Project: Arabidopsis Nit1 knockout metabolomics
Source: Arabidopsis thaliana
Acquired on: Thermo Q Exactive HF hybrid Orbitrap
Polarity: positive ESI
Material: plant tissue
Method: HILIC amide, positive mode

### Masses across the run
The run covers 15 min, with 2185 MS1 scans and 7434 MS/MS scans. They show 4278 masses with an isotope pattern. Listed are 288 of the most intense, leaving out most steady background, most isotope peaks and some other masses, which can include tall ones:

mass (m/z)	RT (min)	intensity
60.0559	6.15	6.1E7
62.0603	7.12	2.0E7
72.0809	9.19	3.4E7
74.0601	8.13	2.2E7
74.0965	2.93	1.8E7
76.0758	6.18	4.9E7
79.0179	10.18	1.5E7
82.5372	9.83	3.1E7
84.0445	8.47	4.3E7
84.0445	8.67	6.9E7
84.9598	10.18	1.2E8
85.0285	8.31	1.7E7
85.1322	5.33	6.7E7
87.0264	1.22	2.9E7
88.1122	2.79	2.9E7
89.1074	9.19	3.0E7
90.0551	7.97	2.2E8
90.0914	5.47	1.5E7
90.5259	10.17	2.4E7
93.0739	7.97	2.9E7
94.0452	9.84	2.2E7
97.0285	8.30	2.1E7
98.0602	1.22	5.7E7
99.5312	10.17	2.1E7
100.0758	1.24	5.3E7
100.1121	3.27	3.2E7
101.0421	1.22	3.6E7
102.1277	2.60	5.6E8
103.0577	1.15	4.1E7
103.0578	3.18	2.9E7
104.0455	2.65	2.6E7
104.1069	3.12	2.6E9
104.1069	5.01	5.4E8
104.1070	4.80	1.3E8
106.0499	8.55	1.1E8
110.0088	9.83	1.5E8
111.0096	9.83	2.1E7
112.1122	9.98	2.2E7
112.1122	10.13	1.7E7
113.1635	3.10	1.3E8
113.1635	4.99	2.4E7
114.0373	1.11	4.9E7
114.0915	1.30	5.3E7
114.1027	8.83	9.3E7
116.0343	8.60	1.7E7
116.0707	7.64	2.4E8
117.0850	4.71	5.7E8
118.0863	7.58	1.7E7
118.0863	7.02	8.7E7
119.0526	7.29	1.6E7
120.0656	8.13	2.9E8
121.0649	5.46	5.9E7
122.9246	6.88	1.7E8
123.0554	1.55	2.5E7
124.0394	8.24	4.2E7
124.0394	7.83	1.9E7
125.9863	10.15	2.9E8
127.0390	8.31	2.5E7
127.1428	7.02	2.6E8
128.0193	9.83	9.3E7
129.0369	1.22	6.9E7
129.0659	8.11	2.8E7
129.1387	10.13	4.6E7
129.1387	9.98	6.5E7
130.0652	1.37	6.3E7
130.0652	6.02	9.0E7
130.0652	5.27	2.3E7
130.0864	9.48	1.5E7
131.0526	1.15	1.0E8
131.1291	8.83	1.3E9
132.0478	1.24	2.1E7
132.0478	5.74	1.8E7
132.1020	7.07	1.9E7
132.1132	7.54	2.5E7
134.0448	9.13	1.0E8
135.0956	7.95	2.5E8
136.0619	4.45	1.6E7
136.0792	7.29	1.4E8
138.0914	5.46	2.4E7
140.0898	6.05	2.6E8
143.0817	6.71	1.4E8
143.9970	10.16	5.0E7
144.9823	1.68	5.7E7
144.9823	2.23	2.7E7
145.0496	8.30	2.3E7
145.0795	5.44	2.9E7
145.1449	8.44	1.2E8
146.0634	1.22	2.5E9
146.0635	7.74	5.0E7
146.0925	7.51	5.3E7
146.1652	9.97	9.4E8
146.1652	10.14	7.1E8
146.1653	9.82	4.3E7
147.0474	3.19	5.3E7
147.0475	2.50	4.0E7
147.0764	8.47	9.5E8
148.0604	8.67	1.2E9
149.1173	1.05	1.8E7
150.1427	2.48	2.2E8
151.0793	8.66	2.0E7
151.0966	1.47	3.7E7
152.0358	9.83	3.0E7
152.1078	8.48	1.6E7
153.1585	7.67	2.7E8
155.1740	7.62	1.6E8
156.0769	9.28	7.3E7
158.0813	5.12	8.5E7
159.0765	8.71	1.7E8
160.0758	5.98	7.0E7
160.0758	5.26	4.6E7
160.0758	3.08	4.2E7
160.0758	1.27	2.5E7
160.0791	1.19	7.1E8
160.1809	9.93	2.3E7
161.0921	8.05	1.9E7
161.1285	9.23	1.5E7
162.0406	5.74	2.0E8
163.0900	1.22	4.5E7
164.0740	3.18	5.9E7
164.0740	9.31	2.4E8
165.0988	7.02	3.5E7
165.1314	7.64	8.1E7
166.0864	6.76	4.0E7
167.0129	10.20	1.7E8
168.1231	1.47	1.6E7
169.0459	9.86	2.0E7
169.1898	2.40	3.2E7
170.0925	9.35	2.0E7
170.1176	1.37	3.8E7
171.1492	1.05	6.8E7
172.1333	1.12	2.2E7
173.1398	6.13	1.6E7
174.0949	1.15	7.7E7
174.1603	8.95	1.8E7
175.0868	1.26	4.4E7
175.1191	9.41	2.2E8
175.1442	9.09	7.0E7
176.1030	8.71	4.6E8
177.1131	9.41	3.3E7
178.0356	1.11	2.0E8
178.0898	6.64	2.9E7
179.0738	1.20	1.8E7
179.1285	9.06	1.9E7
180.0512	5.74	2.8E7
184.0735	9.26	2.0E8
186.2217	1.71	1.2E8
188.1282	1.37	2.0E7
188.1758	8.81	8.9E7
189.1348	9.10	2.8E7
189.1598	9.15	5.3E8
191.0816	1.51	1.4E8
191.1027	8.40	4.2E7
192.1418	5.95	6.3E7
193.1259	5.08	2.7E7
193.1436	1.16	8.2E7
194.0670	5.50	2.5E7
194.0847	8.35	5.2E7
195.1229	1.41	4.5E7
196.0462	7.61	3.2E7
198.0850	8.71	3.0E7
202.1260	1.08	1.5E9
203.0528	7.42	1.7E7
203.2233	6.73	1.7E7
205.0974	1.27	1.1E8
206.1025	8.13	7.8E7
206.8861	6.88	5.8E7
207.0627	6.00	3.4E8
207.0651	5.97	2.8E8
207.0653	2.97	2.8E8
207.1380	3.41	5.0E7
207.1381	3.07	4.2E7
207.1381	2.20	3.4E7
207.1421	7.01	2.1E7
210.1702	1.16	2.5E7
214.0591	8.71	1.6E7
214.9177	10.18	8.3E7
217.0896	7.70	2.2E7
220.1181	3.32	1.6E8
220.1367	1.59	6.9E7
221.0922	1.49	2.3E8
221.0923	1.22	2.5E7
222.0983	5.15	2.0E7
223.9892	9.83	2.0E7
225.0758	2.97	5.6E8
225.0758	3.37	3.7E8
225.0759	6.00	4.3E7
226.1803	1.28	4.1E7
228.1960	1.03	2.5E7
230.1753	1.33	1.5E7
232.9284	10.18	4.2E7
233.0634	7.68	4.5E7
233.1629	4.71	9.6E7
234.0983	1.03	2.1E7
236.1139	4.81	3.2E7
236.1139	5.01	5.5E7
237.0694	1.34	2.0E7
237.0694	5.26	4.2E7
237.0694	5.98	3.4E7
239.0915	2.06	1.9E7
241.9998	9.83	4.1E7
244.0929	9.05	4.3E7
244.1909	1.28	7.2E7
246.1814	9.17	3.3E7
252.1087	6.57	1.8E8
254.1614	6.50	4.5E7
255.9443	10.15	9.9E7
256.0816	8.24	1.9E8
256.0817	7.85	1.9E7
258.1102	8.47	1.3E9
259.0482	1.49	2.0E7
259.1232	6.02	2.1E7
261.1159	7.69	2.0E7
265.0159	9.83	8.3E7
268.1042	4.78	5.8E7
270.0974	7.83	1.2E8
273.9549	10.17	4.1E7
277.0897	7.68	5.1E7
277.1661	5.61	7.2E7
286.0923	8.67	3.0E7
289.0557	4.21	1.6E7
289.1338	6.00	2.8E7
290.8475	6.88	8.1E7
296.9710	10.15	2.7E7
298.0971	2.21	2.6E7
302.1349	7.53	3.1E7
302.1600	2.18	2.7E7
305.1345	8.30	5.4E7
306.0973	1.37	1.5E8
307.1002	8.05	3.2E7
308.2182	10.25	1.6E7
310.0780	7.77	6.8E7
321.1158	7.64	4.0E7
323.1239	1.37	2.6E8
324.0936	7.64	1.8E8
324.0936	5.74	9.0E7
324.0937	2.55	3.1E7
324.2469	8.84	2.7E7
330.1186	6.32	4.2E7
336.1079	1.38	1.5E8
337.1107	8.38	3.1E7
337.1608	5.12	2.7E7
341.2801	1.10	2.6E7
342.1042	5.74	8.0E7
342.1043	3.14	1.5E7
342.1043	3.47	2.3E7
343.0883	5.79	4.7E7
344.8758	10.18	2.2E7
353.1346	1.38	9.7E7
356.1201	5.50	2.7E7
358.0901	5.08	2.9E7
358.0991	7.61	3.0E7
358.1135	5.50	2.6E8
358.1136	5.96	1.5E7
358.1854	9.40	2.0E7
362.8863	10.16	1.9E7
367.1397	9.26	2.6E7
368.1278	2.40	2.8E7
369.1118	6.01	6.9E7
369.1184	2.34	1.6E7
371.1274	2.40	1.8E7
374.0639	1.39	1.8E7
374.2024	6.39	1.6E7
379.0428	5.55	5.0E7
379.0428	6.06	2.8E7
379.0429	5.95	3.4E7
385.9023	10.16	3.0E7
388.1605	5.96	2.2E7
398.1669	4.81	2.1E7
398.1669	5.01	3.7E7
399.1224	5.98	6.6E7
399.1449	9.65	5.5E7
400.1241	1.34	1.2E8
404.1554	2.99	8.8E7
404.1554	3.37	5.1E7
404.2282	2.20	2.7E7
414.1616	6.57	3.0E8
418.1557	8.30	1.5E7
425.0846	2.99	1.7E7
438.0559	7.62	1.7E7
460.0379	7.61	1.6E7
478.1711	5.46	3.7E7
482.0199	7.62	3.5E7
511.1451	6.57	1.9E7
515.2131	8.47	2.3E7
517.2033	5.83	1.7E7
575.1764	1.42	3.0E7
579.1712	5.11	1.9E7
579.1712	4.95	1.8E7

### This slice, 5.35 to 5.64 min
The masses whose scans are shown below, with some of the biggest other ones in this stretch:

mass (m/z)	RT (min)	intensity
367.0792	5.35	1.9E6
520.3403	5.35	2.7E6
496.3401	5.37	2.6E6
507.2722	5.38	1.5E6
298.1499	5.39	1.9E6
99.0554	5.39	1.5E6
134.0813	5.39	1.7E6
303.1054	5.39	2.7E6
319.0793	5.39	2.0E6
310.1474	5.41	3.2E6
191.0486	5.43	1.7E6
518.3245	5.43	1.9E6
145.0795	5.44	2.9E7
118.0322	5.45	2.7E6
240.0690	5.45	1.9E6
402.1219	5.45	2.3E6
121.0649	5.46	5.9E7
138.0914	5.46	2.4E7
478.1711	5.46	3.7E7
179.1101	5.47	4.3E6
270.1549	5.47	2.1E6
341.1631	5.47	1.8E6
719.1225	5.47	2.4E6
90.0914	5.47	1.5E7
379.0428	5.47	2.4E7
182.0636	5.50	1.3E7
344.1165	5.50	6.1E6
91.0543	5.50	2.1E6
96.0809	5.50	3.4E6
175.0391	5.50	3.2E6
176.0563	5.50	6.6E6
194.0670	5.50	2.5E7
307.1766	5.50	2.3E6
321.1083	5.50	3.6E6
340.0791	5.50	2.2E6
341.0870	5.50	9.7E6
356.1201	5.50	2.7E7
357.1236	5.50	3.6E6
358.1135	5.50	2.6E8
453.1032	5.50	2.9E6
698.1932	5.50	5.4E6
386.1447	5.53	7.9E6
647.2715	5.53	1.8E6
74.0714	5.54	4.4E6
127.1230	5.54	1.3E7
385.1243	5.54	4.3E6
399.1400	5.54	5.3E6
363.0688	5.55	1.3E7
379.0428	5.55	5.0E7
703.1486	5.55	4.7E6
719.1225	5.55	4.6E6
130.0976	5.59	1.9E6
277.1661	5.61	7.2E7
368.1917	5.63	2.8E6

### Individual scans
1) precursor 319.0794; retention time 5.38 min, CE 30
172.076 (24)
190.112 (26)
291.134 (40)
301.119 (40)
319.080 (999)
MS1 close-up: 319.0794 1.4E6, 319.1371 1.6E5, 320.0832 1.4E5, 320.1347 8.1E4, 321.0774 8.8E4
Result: Ion formula C11H20KO8+; adduct and structure open. Another ion of the same compound would help confirm this.

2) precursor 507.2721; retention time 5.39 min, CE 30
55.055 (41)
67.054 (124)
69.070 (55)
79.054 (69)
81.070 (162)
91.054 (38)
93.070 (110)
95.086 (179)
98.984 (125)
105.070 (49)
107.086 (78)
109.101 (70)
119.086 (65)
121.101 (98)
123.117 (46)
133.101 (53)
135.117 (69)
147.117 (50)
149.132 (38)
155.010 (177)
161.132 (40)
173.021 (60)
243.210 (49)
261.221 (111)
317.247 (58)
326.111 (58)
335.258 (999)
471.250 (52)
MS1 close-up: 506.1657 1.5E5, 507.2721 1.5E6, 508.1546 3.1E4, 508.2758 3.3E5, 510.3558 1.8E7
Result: Likely the lipid LPG 18:3 (C24H43O9P, [M+H]+). (p = 0.90).
Peak formulas, by exact mass: 55.055 C4H7+ | 67.054 C5H7+ | 69.070 C5H9+ | 79.054 C6H7+ | 81.070 C6H9+ | 93.070 C7H9+ | 95.086 C7H11+ | 98.984 H4O4P+ | 105.070 C8H9+ | 107.086 C8H11+ | 109.101 C8H13+ | 119.086 C9H11+ | 121.101 C9H13+ | 123.117 C9H15+ | 133.101 C10H13+ | 135.117 C10H15+ | 147.117 C11H15+ | 155.010 C3H8O5P+ | 173.021 C3H10O6P+ | 243.210 C18H27+ | 261.221 C18H29O+ | 317.247 C21H33O2+ | 335.258 C21H35O3+ | 471.250 C24H40O7P+ loss of 2 H2O

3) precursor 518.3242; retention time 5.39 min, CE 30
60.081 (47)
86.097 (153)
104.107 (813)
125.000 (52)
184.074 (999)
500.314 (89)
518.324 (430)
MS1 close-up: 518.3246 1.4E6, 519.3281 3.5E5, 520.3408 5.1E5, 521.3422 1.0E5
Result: Tentative composition C24H50NNaO7P+. Another ion of the same compound would help confirm this. (p = 0.89).
Peak formulas, by exact mass: 60.081 C3H10N+ | 86.097 C5H12N+ | 104.107 C5H14NO+ | 518.324 precursor

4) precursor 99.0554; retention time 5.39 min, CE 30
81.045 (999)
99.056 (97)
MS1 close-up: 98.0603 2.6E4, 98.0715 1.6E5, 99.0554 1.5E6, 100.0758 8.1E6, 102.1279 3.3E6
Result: Likely 1H-imidazol-5-ylmethanol, OCc1cnc[nH]1 (C4H6N2O, [M+H]+). (p = 0.71). Class: Azoles. This scan alone may not settle the call.
Peak formulas, by exact mass: 81.045 C4H5N2+ loss of H2O | 99.056 precursor
Chance of each structure for C4H6N2O [M+H]+: 71% 1H-imidazol-5-ylmethanol, OCc1cnc[nH]1 | 5% 2H-imidazol-2-ylmethanol, OCC1N=CC=N1 | 4% 4H-pyrazol-3-ylmethanol, OCC1=NN=CC1 | 20% none of these

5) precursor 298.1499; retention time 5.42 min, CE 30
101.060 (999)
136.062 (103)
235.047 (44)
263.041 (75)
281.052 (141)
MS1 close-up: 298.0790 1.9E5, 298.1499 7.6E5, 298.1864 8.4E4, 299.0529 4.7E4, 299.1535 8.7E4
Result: Appears at about the same time as scan 1, and the two masses fit one molecule, C11H20O8, as [M+K]+ there and [M+NH4]+ here. So this ion is probably C11H24NO8+.
Peak formulas, by exact mass: 101.060 C5H9O2+

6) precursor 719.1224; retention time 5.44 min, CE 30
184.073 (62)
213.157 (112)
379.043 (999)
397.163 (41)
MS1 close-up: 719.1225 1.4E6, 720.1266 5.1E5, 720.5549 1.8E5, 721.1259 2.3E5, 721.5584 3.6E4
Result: Ion C30H32KO18+, likely [M+K]+ of C30H32O18; structure open. Another ion of the same compound would help confirm this. (p = 0.81).
Peak formulas, by exact mass: 379.043 C15H16KO9+

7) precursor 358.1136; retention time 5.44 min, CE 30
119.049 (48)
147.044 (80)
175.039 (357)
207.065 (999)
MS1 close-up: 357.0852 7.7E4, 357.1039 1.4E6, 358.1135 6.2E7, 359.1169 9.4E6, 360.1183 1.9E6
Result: [M+NH4]+ of C15H16O9; best candidate, uncertain: Sinapoyl malate, COc1cc(C=CC(=O)OC(CC(=O)O)C(=O)O)cc(OC)c1O. (p = 0.55). Class: Cinnamic acids and derivatives.
Peak formulas, by exact mass: 119.049 C8H7O+ | 147.044 C9H7O2+ | 175.039 C10H7O3+ | 207.065 C11H11O4+
Chance of each structure for C15H16O9 [M+NH4]+: 55% Sinapoyl malate, COc1cc(C=CC(=O)OC(CC(=O)O)C(=O)O)cc(OC)c1O | 45% none of these

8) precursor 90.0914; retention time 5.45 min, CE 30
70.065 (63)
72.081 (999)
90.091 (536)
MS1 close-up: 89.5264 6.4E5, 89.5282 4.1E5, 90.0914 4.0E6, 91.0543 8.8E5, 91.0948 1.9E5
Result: Likely Dimethylethanolamine, CN(C)CCO (C4H11NO, [M+H]+). (p = 0.77).
Peak formulas, by exact mass: 72.081 C4H10N+ loss of H2O | 90.091 precursor
Chance of each structure for C4H11NO [M+H]+: 77% Dimethylethanolamine, CN(C)CCO | 23% none of these

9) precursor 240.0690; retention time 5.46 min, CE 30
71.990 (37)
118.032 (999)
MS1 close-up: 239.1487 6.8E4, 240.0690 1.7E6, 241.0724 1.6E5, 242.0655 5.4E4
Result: Ion C11H14NO3S+, likely [M+H]+ of C11H13NO3S; structure open. (p = 0.93).
Peak formulas, by exact mass: 118.032 C4H8NOS+

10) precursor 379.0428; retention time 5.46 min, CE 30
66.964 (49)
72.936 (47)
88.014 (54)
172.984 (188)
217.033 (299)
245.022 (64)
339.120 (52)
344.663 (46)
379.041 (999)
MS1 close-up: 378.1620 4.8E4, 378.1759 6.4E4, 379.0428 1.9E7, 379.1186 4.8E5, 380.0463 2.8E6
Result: Appears at about the same time as scan 7, and the two masses fit one molecule, C15H16O9, as [M+NH4]+ there and [M+K]+ here. So this ion is probably C15H16KO9+.

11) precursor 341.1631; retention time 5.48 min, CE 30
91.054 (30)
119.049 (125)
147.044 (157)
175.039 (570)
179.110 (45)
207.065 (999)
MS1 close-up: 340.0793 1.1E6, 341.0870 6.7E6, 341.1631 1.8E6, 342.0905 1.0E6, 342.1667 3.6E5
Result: Candidate ion formulas, none certain: C16H26N2O4P+, score 0.13. The spectrum may be mixed.

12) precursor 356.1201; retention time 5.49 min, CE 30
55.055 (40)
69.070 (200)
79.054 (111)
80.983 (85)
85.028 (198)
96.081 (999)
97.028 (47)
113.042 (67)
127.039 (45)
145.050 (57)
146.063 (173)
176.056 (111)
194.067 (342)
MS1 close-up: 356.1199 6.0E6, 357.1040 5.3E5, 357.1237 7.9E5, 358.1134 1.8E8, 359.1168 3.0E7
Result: Likely 5-Methylthiopentyldesulfoglucosinolate, CSCCCCCC(=NO)SC1OC(CO)C(O)C(O)C1O (C13H25NO6S2, [M+H]+). (p = 0.70).
Peak formulas, by exact mass: 69.070 C5H9+ | 79.054 C6H7+ | 85.028 C4H5O2+ | 96.081 C6H10N+ | 97.028 C5H5O2+ | 113.042 C6H9S+ | 127.039 C6H7O3+ | 145.050 C6H9O4+ | 146.063 C6H12NOS+ | 176.056 C7H14NS2+ | 194.067 C7H16NOS2+ (piece *SC(CCCCCSC)=NO)
Chance of each structure for C13H25NO6S2 [M+H]+: 70% 5-Methylthiopentyldesulfoglucosinolate, CSCCCCCC(=NO)SC1OC(CO)C(O)C(O)C1O | 4% C[S+]([O-])CCCCCC(=N)SC1OC(CO)C(O)C(O)C1O | 26% none of these

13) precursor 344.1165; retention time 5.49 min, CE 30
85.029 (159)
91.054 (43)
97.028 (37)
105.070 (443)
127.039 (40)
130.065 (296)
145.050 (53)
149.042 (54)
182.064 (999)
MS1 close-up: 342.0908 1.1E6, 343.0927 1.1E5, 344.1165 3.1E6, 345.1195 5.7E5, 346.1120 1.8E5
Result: Likely Desulfogluconasturtiin, OCC1OC(SC(CCc2ccccc2)=NO)C(O)C(O)C1O (C15H21NO6S, [M+H]+). (p = 0.74).
Peak formulas, by exact mass: 85.029 C4H5O2+ | 91.054 C7H7+ benzyl/tropylium | 105.070 C8H9+ (piece *CCc1ccccc1) | 127.039 C6H7O3+ | 130.065 C9H8N+ | 145.050 C6H9O4+ | 149.042 C9H9S+ | 182.064 C9H12NOS+ (piece *SC(CCc1ccccc1)=NO)
Chance of each structure for C15H21NO6S [M+H]+: 74% Desulfogluconasturtiin, OCC1OC(SC(CCc2ccccc2)=NO)C(O)C(O)C1O | 26% none of these

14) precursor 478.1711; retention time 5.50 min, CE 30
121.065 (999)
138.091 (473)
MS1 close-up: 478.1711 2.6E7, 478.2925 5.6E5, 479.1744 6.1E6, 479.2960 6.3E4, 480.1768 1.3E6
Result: Tentative composition C23H28NO10+. (p = 0.58).
Peak formulas, by exact mass: 121.065 C8H9O+ | 138.091 C8H12NO+

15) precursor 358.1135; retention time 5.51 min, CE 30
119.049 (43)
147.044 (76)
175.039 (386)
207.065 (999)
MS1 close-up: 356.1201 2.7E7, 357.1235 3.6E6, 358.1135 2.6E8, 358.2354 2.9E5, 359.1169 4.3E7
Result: [M+NH4]+ of C15H16O9; best candidate, uncertain: Sinapoyl malate, COc1cc(C=CC(=O)OC(CC(=O)O)C(=O)O)cc(OC)c1O. (p = 0.55).
Peak formulas, by exact mass: 119.049 C8H7O+ | 147.044 C9H7O2+ | 175.039 C10H7O3+ | 207.065 C11H11O4+
Chance of each structure for C15H16O9 [M+NH4]+: 55% Sinapoyl malate, COc1cc(C=CC(=O)OC(CC(=O)O)C(=O)O)cc(OC)c1O | 45% none of these

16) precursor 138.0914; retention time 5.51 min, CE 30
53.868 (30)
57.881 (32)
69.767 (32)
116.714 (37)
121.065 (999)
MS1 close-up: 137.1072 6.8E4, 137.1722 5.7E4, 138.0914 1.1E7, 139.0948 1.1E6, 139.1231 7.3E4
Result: Elutes with scan 14, whose fragments include this mass, so it may be a piece formed before the scan. Going by this scan only: Ion formula C8H12NO+; adduct and structure open. This scan alone may not settle the call. (p = 0.98).
Peak formulas, by exact mass: 121.065 C8H9O+ loss of NH3

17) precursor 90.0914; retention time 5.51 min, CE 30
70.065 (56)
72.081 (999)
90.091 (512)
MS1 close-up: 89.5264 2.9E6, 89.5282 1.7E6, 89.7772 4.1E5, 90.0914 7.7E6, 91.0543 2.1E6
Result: Likely Dimethylethanolamine, CN(C)CCO (C4H11NO, [M+H]+). (p = 0.77). Class: Organonitrogen compounds.
Peak formulas, by exact mass: 72.081 C4H10N+ loss of H2O | 90.091 precursor
Chance of each structure for C4H11NO [M+H]+: 77% Dimethylethanolamine, CN(C)CCO | 23% none of these

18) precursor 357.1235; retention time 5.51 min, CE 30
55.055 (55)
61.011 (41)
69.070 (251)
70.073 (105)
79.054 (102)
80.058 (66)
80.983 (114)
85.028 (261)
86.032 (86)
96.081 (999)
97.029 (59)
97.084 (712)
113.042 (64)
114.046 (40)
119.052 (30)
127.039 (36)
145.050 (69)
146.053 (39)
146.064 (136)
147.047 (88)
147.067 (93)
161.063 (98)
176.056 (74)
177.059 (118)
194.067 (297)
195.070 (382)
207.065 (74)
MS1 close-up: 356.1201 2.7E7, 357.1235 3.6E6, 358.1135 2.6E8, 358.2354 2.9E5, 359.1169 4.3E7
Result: [M+H]+ of C13H25NO6S2; best candidate, uncertain: 5-Methylthiopentyldesulfoglucosinolate, CSCCCCCC(=NO)SC1OC(CO)C(O)C(O)C1O. What was isolated is the M+1 isotope of that ion. (p = 0.61)

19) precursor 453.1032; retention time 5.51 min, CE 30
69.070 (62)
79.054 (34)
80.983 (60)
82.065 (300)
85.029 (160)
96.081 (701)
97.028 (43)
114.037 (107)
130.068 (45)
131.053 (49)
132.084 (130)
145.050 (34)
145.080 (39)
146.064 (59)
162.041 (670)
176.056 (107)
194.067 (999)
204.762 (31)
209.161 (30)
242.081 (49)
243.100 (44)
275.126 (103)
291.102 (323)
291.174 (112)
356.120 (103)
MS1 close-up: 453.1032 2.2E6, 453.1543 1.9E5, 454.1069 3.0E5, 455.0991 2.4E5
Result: [M+NH4]+ of C13H25NO9S3; best candidate, uncertain: 5-Methylthio-n-pentyl glucosinolate, CSCCCCCC(=NOS(=O)(=O)O)SC1OC(CO)C(O)C(O)C1O. (p = 0.62).
Peak formulas, by exact mass: 69.070 C5H9+ | 82.065 C5H8N+ | 85.029 C4H5O2+ | 96.081 C6H10N+ | 97.028 C5H5O2+ | 114.037 C5H8NS+ | 130.068 C6H12NS+ | 131.053 C6H11OS+ | 132.084 C6H14NS+ | 146.064 C6H12NOS+ | 176.056 C7H14NS2+ | 275.126 C12H23N2OS2+ | 356.120 C13H26NO6S2+ loss of H3NO3S
Chance of each structure for C13H25NO9S3 [M+NH4]+: 62% 5-Methylthio-n-pentyl glucosinolate, CSCCCCCC(=NOS(=O)(=O)O)SC1OC(CO)C(O)C(O)C1O | 38% none of these

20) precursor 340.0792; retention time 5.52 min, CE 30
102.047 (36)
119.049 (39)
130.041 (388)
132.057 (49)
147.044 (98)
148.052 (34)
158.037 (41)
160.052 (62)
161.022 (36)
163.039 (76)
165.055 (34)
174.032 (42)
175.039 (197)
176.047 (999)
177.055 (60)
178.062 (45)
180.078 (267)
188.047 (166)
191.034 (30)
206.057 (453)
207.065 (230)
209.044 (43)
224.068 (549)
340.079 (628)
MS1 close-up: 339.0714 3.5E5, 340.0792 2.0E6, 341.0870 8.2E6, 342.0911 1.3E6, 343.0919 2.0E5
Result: Tentative composition C13H19KNO7+. Another ion of the same compound would help confirm this. (p = 0.66).
Peak formulas, by exact mass: 130.041 C9H6O+• | 147.044 C9H7O2+ | 158.037 C8H9KN+ | 160.052 C8H11KN+ | 163.039 C9H7O3+ | 174.032 C8H9KNO+ | 175.039 C10H7O3+ | 176.047 C8H11KNO+ | 177.055 C10H9O3+ | 180.078 C8H15KNO+ | 188.047 C9H11KNO+ | 206.057 C9H13KNO2+ | 207.065 C11H11O4+ | 209.044 C10H9O5+ | 224.068 C9H15KNO3+ | 340.079 precursor

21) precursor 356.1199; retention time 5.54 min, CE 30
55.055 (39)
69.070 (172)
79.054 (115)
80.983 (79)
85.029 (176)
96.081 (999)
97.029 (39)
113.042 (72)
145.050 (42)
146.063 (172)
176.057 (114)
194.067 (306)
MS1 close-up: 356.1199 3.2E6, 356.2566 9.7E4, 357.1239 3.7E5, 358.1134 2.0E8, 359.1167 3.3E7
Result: Likely 5-Methylthiopentyldesulfoglucosinolate, CSCCCCCC(=NO)SC1OC(CO)C(O)C(O)C1O (C13H25NO6S2, [M+H]+). (p = 0.70).
Peak formulas, by exact mass: 69.070 C5H9+ | 79.054 C6H7+ | 85.029 C4H5O2+ | 96.081 C6H10N+ | 113.042 C6H9S+ | 145.050 C6H9O4+ | 146.063 C6H12NOS+ | 176.057 C7H14NS2+ | 194.067 C7H16NOS2+ (piece *SC(CCCCCSC)=NO)
Chance of each structure for C13H25NO6S2 [M+H]+: 70% 5-Methylthiopentyldesulfoglucosinolate, CSCCCCCC(=NO)SC1OC(CO)C(O)C(O)C1O | 4% C[S+]([O-])CCCCCC(=N)SC1OC(CO)C(O)C(O)C1O | 26% none of these

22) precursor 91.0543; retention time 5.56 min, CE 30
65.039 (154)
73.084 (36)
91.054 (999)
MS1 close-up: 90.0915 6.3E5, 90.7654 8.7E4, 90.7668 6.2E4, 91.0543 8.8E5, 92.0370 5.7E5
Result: Tentative composition C7H7+. This scan alone may not settle the call. (p = 0.82).
Peak formulas, by exact mass: 65.039 C5H5+ loss of C2H2 | 91.054 precursor

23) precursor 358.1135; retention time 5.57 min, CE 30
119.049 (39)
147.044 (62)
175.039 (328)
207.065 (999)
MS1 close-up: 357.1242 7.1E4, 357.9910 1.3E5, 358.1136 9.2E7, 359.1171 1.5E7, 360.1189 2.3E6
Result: [M+NH4]+ of C15H16O9; best candidate, uncertain: Sinapoyl malate, COc1cc(C=CC(=O)OC(CC(=O)O)C(=O)O)cc(OC)c1O. (p = 0.55).
Peak formulas, by exact mass: 147.044 C9H7O2+ | 175.039 C10H7O3+ | 207.065 C11H11O4+
Chance of each structure for C15H16O9 [M+NH4]+: 55% Sinapoyl malate, COc1cc(C=CC(=O)OC(CC(=O)O)C(=O)O)cc(OC)c1O | 45% none of these

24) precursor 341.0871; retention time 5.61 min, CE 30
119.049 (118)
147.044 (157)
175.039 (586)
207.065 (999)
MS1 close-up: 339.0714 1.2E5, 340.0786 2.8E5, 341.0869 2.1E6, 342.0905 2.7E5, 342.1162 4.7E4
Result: Elutes with scan 7, and the two masses fit one molecule, C15H16O9, as [M+NH4]+ there and [M+H]+ here. Sinapoyl malate, C15H16O9, [M+H]+, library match (level 2). SMILES COc1cc(C=CC(=O)OC(CC(=O)O)C(=O)O)cc(OC)c1O.
Peak formulas, by exact mass: 119.049 C8H7O+ | 147.044 C9H7O2+ coumaroyl acylium | 175.039 C10H7O3+ | 207.065 C11H11O4+ (piece *C(=O)C=Cc1cc(OC)c(O)c(OC)c1)

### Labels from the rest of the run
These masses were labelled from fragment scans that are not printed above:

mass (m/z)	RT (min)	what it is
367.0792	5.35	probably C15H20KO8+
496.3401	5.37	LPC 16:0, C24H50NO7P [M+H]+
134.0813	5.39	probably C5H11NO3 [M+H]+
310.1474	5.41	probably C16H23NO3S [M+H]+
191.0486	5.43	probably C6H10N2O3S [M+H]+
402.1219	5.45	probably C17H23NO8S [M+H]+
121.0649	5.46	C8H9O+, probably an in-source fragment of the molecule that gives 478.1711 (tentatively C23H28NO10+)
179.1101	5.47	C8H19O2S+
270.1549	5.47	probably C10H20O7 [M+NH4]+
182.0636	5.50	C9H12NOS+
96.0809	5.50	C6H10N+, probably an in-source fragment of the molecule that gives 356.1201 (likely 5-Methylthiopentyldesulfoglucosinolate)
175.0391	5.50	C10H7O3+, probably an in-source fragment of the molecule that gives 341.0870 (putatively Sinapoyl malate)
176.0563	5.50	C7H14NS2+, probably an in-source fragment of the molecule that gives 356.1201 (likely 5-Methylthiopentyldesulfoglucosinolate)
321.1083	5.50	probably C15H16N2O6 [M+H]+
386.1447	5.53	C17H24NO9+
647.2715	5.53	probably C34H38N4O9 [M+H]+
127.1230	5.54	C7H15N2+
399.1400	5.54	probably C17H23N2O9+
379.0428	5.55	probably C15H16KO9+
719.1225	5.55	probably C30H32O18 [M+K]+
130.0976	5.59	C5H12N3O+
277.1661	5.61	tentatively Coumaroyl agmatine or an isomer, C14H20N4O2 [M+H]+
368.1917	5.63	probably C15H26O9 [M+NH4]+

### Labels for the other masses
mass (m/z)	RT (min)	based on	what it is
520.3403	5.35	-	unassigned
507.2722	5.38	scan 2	likely LPG 18:3, C24H43O9P [M+H]+
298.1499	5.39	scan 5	probably C11H20O8 [M+NH4]+
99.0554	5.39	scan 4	likely 1H-imidazol-5-ylmethanol, C4H6N2O [M+H]+
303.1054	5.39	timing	probably [M+Na]+ of the molecule that gives 298.1499 (C11H20O8)
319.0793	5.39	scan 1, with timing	probably [M+K]+ of the molecule that gives 298.1499 (C11H20O8)
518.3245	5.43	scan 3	tentatively C24H50NNaO7P+
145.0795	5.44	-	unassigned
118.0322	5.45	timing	probably an in-source fragment of the molecule that gives 240.0690 (C11H13NO3S)
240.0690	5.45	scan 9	probably C11H13NO3S [M+H]+
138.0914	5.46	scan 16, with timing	C8H12NO+, probably an in-source fragment of the molecule that gives 478.1711 (tentatively C23H28NO10+)
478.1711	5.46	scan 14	tentatively C23H28NO10+
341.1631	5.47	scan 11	unassigned
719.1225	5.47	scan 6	probably C30H32O18 [M+K]+
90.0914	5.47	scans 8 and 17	likely Dimethylethanolamine, C4H11NO [M+H]+
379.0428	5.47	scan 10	probably C15H16KO9+
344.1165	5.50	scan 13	likely Desulfogluconasturtiin, C15H21NO6S [M+H]+
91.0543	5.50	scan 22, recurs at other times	tentatively C7H7+ (perhaps background, or a peak's tail)
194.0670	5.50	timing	probably an in-source fragment of the molecule that gives 356.1201 (likely 5-Methylthiopentyldesulfoglucosinolate)
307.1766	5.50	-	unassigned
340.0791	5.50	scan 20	tentatively C13H19KNO7+
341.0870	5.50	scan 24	putatively Sinapoyl malate, C15H16O9 [M+H]+
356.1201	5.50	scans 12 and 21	likely 5-Methylthiopentyldesulfoglucosinolate, C13H25NO6S2 [M+H]+
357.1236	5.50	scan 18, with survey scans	probably an isotope peak of 356.1201
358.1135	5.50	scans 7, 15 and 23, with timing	probably [M+NH4]+ of the molecule that gives 341.0870 (putatively Sinapoyl malate)
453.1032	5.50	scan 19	tentatively 5-Methylthio-n-pentyl glucosinolate, C13H25NO9S3 [M+NH4]+
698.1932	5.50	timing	probably [2M+NH4]+ of the molecule that gives 341.0870 (putatively Sinapoyl malate)
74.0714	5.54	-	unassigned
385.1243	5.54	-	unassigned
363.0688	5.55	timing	probably [M+Na]+ of the molecule that gives 379.0428 (C15H16O9)
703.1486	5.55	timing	probably [M+Na]+ of the molecule that gives 719.1225 (C30H32O18)

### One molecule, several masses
- At 5.39 min, 3 masses probably come from one molecule, C11H20O8: 298.1499 [M+NH4]+, 303.1054 [M+Na]+ and 319.0793 [M+K]+.
- At 5.45 min, 2 masses probably come from one molecule, C11H13NO3S: 240.0690 [M+H]+ and 118.0322 fragment.
- At 5.50 min, 4 masses probably come from one molecule, likely 5-Methylthiopentyldesulfoglucosinolate (C13H25NO6S2): 356.1201 [M+H]+, 96.0809 fragment, 176.0563 fragment and 194.0670 fragment.
- At 5.50 min, 4 masses probably come from one molecule, putatively Sinapoyl malate (C15H16O9): 341.0870 [M+H]+, 358.1135 [M+NH4]+, 698.1932 [2M+NH4]+ and 175.0391 fragment.
- At 5.55 min, 2 masses probably come from one molecule, C30H32O18: 719.1225 [M+K]+ and 703.1486 [M+Na]+.
- At 5.55 min, 2 masses probably come from one molecule, C15H16O9: 379.0428 [M+K]+ and 363.0688 [M+Na]+.